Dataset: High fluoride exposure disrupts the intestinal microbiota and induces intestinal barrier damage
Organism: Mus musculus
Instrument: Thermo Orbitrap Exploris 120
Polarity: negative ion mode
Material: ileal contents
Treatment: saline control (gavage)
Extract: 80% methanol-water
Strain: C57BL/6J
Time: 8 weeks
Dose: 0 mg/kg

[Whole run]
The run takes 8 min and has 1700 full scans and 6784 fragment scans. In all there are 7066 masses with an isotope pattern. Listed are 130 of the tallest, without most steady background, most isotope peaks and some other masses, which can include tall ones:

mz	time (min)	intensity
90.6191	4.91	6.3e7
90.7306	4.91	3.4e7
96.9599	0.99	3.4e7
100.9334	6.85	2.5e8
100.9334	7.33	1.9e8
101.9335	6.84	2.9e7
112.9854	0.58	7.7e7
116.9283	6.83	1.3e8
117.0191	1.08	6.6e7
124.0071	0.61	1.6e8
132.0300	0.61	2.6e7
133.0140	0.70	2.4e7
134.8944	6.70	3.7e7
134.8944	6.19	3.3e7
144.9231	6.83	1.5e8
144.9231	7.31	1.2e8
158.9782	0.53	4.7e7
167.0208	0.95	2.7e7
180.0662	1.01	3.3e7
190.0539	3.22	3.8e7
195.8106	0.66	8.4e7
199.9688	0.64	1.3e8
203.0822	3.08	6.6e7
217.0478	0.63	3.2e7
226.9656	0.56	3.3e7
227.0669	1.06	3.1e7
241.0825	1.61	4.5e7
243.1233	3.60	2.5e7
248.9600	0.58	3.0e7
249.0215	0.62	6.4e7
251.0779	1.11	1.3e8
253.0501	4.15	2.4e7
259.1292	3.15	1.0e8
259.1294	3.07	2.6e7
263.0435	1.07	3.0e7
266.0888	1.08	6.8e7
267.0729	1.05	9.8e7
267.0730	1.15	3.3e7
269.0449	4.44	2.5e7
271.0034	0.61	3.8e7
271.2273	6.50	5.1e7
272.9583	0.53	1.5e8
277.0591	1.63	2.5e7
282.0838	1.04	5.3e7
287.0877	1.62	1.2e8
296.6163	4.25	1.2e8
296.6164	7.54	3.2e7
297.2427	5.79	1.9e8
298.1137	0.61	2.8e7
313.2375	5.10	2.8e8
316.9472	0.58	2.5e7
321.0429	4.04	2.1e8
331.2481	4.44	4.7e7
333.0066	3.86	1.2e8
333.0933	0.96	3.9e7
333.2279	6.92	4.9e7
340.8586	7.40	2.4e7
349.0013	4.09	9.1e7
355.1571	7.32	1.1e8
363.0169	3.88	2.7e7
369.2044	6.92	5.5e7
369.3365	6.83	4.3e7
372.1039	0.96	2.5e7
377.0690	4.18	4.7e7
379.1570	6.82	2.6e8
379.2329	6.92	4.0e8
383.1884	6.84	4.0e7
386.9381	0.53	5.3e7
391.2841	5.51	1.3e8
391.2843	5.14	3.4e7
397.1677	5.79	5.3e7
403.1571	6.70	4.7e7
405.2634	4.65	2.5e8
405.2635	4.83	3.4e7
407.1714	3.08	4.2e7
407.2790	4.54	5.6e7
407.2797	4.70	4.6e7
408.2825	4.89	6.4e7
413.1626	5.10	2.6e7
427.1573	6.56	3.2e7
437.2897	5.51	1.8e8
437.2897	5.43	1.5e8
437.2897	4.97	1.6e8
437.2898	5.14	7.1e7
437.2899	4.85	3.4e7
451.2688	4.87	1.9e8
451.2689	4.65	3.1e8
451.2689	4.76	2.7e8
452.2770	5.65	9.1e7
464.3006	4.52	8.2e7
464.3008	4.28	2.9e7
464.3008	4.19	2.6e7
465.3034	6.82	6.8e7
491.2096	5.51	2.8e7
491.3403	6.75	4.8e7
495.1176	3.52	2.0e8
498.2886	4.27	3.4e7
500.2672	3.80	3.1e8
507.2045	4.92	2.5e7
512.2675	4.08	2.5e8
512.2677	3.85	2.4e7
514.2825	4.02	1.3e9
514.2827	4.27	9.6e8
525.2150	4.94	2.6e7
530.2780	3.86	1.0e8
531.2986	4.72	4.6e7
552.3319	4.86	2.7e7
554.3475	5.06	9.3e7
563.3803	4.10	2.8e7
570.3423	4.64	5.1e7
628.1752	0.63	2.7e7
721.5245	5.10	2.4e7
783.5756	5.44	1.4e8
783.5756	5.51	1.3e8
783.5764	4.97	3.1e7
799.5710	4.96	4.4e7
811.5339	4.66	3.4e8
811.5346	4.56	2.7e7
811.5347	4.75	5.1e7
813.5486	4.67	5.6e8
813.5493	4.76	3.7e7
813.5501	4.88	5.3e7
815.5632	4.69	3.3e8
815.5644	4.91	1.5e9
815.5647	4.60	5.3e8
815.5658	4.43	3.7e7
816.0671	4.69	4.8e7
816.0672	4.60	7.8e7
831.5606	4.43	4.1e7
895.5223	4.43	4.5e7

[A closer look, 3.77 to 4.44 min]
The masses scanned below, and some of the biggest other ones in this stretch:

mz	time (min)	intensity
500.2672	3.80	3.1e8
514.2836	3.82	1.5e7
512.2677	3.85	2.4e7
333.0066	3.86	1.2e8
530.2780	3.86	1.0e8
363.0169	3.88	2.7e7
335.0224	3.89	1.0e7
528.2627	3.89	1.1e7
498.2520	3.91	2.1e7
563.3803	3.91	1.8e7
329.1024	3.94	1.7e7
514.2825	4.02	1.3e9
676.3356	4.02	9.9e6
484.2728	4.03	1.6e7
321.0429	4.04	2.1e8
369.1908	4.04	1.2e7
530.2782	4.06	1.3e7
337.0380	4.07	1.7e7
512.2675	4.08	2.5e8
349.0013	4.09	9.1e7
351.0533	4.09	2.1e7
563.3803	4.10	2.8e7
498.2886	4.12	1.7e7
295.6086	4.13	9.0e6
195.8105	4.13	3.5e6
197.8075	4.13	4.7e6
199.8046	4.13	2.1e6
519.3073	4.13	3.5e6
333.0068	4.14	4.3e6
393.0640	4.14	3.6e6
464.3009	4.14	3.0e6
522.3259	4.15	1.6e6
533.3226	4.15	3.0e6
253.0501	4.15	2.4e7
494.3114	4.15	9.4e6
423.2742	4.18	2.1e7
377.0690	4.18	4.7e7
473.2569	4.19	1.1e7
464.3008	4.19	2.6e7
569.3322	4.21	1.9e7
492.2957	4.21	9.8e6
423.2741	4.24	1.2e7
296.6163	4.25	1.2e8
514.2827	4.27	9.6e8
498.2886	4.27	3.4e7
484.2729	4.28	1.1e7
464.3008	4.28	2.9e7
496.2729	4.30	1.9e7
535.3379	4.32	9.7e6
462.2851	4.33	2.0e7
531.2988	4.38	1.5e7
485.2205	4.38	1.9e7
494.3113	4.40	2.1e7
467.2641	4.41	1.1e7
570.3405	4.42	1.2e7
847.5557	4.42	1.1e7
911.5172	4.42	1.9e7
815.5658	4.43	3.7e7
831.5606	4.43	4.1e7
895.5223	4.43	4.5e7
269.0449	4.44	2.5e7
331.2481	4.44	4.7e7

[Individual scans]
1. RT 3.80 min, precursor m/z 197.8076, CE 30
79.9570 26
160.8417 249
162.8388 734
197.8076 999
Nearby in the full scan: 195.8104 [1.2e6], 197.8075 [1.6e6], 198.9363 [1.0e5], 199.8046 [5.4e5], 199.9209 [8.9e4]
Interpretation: Likely inorganic or metal-containing ion. This scan alone may not settle the call.

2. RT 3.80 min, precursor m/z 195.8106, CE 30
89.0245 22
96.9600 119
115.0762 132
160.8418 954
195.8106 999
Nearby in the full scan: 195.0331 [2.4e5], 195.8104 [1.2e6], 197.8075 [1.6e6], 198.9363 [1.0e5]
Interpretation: Likely inorganic or metal-containing ion. This scan alone may not settle the call.

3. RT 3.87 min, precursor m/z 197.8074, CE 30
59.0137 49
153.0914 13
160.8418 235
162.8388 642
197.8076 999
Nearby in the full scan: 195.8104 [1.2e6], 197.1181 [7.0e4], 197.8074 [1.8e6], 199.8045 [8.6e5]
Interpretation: Likely inorganic or metal-containing ion. This scan alone may not settle the call.

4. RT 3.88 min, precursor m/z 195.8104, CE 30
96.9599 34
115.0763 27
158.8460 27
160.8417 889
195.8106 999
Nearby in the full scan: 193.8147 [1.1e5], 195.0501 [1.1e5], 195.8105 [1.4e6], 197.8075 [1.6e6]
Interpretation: Likely inorganic or metal-containing ion. This scan alone may not settle the call.

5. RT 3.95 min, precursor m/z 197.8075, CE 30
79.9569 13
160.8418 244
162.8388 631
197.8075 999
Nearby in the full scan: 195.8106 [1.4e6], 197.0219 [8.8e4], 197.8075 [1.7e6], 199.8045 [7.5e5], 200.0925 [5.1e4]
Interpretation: Likely inorganic or metal-containing ion. This scan alone may not settle the call.

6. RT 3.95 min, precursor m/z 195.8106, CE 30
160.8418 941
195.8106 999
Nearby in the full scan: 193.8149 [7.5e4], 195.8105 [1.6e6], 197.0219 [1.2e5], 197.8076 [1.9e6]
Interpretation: Likely inorganic or metal-containing ion.

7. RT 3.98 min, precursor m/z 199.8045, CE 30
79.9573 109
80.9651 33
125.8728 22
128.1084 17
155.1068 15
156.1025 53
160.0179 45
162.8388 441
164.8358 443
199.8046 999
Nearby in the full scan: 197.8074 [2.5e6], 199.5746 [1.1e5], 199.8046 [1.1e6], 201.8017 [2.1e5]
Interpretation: Likely inorganic or metal-containing ion.

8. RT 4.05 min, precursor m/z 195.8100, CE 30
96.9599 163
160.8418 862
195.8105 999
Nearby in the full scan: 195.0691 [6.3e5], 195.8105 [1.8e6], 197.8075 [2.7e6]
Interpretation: Likely inorganic or metal-containing ion. This scan alone may not settle the call.

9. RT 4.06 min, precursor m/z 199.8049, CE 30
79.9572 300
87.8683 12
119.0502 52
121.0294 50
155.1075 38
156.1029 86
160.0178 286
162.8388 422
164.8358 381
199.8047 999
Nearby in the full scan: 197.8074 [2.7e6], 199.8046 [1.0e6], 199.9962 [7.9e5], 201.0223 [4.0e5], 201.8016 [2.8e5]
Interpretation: Likely inorganic or metal-containing ion.

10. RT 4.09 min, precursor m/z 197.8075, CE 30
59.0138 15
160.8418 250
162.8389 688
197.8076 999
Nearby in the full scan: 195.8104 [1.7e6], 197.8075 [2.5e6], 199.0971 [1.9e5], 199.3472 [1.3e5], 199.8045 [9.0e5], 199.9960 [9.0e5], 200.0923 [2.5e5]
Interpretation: Likely inorganic or metal-containing ion.

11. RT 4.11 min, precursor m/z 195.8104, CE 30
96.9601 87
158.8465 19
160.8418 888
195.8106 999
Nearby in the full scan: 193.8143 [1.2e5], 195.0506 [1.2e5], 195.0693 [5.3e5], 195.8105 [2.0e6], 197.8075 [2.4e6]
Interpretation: Likely inorganic or metal-containing ion.

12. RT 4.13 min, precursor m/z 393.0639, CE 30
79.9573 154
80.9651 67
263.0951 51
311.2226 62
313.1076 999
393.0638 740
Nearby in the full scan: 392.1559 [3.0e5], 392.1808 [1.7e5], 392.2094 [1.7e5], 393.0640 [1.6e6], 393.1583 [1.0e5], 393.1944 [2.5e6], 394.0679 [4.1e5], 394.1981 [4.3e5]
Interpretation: Likely formula C18H18O8S ([M-H]-, ion C18H17O8S-).
Fragment ions:
- 80.9651: HO3S-
- 313.1076: C18H17O5-
- 393.0638: precursor

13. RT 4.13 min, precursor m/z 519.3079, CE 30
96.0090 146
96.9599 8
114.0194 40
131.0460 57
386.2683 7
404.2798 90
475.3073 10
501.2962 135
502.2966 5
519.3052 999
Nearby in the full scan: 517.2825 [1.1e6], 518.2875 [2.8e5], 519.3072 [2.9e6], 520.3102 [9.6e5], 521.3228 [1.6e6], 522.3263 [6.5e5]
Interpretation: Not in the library, but it fragments like Asn-UDCA (CC(CCC(=O)NC(CC(N)=O)C(=O)O)C1CCC2C3C(O)CC4CC(O)CCC4(C)C3CCC12C) offset by +13.9793 = +O -H2. Likely C28H44N2O7, observed as [M-H]-. The link is tentative.
Fragment ions:
- 96.0090: C4H2NO2-
- 114.0194: C4H4NO3-
- 131.0460: C4H7N2O3-
- 386.2683: C24H36NO3-
- 404.2798: C24H38NO4-
- 501.2962: C28H41N2O6-
- 519.3052: precursor

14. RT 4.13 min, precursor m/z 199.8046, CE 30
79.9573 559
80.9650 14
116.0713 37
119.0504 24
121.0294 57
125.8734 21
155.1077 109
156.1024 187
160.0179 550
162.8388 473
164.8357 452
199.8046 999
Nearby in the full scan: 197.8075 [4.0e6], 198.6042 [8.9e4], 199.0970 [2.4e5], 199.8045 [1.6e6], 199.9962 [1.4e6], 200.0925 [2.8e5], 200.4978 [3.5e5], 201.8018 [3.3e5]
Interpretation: Likely inorganic or metal-containing ion. The spectrum may be mixed.

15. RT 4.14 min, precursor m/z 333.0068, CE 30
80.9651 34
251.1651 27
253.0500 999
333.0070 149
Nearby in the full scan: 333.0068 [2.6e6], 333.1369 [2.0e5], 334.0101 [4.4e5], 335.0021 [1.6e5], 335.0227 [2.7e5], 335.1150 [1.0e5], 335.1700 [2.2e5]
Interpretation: Likely formula C15H10O7S ([M-H]-, ion C15H9O7S-).
Fragment ions:
- 253.0500: C15H9O4-
- 333.0070: precursor
Possible structures for C15H10O7S [M-H]- (probability):
- Daidzein 4'-sulfate, O=c1c(-c2ccc(OS(=O)(=O)O)cc2)coc2cc(O)ccc12 10%
- [3-(4-hydroxyphenyl)-4-oxochromen-7-yl] hydrogen sulfate, O=c1c(-c2ccc(O)cc2)coc2cc(OS(=O)(=O)O)ccc12 3%
- something else 87%

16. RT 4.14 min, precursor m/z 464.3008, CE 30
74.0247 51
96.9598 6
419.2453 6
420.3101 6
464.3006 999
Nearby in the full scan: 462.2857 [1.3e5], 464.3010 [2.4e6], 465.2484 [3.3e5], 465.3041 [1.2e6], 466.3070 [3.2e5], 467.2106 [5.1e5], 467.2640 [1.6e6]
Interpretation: Likely formula C26H43NO6 ([M-H]-, ion C26H42NO6-). Class: Steroids and steroid derivatives.
Fragment ions:
- 74.0247: C2H4NO2-
- 420.3101: C25H42NO4-
- 464.3006: precursor
Possible structures for C26H43NO6 [M-H]- (probability):
- glycocholic acid, CC(CCC(=O)NCC(=O)O)C1CCC2C3C(O)CC4CC(O)CCC4(C)C3CC(O)C12C 16%
- CC(CCC(=O)NCC(=O)O)C1CCC2C3CC(O)C4CC(O)CCC4(C)C3CC(O)C12C 12%
- CC(CCC(=O)NCC(=O)O)C1CCC2C3CC(O)C4C(O)CCCC4(C)C3CC(O)C12C 9%
- glycohyocholic acid, CC(CCC(=O)NCC(=O)O)C1CCC2C3C(O)C(O)C4CC(O)CCC4(C)C3CCC12C 7%
- CC(CCC(=O)NCC(=O)O)C1CCC2C3(O)CCC4CC(O)CCC4(C)C3CC(O)C12C 6%
- something else 50%

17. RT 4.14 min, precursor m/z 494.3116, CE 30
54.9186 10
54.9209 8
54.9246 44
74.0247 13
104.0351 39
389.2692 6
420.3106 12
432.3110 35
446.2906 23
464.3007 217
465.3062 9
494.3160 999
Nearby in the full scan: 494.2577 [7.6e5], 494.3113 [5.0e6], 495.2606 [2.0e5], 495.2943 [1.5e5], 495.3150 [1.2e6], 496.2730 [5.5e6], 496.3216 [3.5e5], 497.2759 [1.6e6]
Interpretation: C27H45NO7, [M-H]-: Ser-aMCA or an isomer (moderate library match). CC(CCC(=O)NC(CO)C(=O)O)C1CCC2C3C(O)C(O)C4CC(O)CCC4(C)C3CCC12C The spectrum does not separate it from Ser-CA (CC(CCC(=O)NC(CO)C(=O)O)C1CCC2C3C(O)CC4CC(O)CCC4(C)C3CC(O)C12C).
Fragment ions:
- 74.0247: C2H4NO2-
- 104.0351: C3H6NO3-
- 389.2692: C24H37O4-
- 432.3110: C26H42NO4-
- 446.2906: C26H40NO5-
- 464.3007: C26H42NO6-
- 494.3160: precursor

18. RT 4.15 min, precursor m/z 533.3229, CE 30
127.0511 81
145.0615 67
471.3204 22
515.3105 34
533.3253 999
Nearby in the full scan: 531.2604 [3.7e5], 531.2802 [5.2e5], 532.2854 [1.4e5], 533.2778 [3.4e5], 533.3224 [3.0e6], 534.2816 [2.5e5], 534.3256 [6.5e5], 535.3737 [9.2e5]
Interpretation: Likely formula C29H46N2O7 ([M-H]-, ion C29H45N2O7-). Class: Steroids and steroid derivatives.
Fragment ions:
- 127.0511: C5H7N2O2-
- 145.0615: C5H9N2O3-
- 515.3105: C29H43N2O6-
- 533.3253: precursor

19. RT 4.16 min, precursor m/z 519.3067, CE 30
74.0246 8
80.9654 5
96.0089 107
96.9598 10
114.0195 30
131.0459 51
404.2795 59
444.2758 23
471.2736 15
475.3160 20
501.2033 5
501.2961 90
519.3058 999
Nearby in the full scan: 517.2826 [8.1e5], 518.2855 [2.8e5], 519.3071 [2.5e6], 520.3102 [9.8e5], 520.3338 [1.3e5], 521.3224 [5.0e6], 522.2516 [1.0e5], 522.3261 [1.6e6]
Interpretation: Likely formula C28H44N2O7 ([M-H]-, ion C28H43N2O7-). Class: Steroids and steroid derivatives.
Fragment ions:
- 74.0246: C2H4NO2-
- 96.0089: C4H2NO2-
- 114.0195: C4H4NO3-
- 131.0459: C4H7N2O3-
- 404.2795: C24H38NO4-
- 444.2758: C26H38NO5-
- 475.3160: C27H43N2O5-
- 501.2961: C28H41N2O6-
- 519.3058: precursor
Possible structures for C28H44N2O7 [M-H]- (probability):
- CC(CCC(=O)NC(CC(N)=O)C(=O)O)C1CCC2C3C(O)CC4CC(O)CCC4(C)C3CC(=O)C12C (in silico) 8%
- CC(CCC(=O)NC(CC(N)=O)C(=O)O)C1CCC2C3C(=O)C(O)C4CC(O)CCC4(C)C3CCC12C (in silico) 7%
- something else 85%

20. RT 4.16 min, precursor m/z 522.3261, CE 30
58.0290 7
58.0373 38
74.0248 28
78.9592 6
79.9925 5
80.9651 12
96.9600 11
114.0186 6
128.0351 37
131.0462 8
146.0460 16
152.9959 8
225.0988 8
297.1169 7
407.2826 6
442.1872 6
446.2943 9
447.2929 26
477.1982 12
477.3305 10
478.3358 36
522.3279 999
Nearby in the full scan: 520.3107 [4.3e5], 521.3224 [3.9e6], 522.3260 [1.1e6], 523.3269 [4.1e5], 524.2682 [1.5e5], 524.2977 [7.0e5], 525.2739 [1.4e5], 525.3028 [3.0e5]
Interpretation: Ion formula C28H45N2O7-; adduct and structure open. The selected precursor is its M+1 isotope peak.

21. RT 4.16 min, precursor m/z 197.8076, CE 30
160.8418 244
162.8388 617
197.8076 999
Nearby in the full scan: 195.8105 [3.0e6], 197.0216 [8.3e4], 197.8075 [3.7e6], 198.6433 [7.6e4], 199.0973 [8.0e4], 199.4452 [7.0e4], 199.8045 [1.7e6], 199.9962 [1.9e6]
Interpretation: Likely inorganic or metal-containing ion. This scan alone may not settle the call.

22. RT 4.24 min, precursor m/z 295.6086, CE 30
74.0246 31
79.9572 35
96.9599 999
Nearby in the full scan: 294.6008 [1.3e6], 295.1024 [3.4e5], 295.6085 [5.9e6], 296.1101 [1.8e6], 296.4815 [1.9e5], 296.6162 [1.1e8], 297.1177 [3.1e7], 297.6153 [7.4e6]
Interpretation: Likely inorganic or metal-containing ion.

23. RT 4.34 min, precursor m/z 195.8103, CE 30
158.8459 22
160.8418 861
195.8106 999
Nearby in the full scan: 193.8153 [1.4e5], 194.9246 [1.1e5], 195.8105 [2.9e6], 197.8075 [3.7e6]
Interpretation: Likely inorganic or metal-containing ion.

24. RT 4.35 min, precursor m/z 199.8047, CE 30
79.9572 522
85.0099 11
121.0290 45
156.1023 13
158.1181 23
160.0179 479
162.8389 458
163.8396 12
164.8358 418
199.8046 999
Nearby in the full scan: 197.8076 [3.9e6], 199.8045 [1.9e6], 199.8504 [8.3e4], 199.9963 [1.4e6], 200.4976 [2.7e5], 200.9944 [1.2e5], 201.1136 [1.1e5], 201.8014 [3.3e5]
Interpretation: Likely inorganic or metal-containing ion.

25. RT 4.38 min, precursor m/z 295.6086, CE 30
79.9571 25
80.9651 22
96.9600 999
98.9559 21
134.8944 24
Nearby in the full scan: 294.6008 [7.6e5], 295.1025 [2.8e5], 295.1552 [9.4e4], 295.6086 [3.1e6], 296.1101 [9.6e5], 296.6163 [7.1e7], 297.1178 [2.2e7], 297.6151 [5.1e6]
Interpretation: Likely inorganic or metal-containing ion.

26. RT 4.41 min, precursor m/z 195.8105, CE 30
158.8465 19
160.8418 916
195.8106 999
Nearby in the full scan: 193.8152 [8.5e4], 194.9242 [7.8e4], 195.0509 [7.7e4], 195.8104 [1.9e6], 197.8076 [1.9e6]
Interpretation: Likely inorganic or metal-containing ion. This scan alone may not settle the call.

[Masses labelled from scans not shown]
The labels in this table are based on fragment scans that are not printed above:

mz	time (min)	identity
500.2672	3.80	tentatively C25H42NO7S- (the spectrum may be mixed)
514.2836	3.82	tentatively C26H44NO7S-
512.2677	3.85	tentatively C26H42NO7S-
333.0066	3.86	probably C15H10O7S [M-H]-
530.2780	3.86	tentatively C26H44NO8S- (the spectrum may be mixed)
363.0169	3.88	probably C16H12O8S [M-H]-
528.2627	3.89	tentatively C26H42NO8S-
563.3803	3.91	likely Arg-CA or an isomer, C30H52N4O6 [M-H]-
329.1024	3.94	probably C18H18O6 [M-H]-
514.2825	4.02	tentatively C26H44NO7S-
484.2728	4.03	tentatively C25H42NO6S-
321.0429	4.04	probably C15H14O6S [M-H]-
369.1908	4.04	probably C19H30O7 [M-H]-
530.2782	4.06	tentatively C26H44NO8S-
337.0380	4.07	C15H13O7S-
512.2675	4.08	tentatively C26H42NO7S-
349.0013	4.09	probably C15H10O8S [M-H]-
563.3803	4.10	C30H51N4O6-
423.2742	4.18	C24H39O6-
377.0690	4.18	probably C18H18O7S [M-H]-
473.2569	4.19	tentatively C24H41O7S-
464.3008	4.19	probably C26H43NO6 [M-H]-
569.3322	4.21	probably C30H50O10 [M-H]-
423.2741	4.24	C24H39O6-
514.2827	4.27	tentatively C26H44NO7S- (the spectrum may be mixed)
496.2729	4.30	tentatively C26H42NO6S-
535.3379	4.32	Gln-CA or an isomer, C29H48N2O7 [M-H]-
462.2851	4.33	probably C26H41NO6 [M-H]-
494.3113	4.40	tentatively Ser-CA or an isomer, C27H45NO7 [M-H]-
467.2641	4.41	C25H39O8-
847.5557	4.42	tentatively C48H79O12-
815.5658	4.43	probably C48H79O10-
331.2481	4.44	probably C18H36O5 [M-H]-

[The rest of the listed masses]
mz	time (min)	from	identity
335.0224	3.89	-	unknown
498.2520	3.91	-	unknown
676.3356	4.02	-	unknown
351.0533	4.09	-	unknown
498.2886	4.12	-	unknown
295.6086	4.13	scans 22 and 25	probably an inorganic or metal-containing ion
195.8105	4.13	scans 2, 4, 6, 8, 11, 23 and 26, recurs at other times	probably an inorganic or metal-containing ion (perhaps background, or a peak's tail)
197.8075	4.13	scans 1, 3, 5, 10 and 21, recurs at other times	probably an inorganic or metal-containing ion (perhaps background, or a peak's tail)
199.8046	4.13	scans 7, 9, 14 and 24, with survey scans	probably an isotope peak of 197.8075
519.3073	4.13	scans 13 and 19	probably C28H44N2O7 [M-H]-
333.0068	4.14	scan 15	probably C15H10O7S [M-H]-
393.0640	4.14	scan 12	probably C18H18O8S [M-H]-
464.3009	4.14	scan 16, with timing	C26H42NO6-, probably an in-source fragment of the molecule that gives 494.3114 (tentatively Ser-aMCA or an isomer)
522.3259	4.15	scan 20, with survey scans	probably an isotope peak of 521.3225
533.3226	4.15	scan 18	probably C29H46N2O7 [M-H]-
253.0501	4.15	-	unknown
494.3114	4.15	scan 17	tentatively Ser-aMCA or an isomer, C27H45NO7 [M-H]-
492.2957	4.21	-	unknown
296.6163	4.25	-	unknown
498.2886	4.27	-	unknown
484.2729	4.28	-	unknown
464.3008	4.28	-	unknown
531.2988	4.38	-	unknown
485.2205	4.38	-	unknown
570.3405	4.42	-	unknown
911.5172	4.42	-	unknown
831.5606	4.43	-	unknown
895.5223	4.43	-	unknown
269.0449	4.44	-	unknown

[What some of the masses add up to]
- At 4.15 min, 2 masses probably come from one molecule, tentatively Ser-aMCA or an isomer (C27H45NO7): 494.3114 [M-H]- and 464.3009 fragment.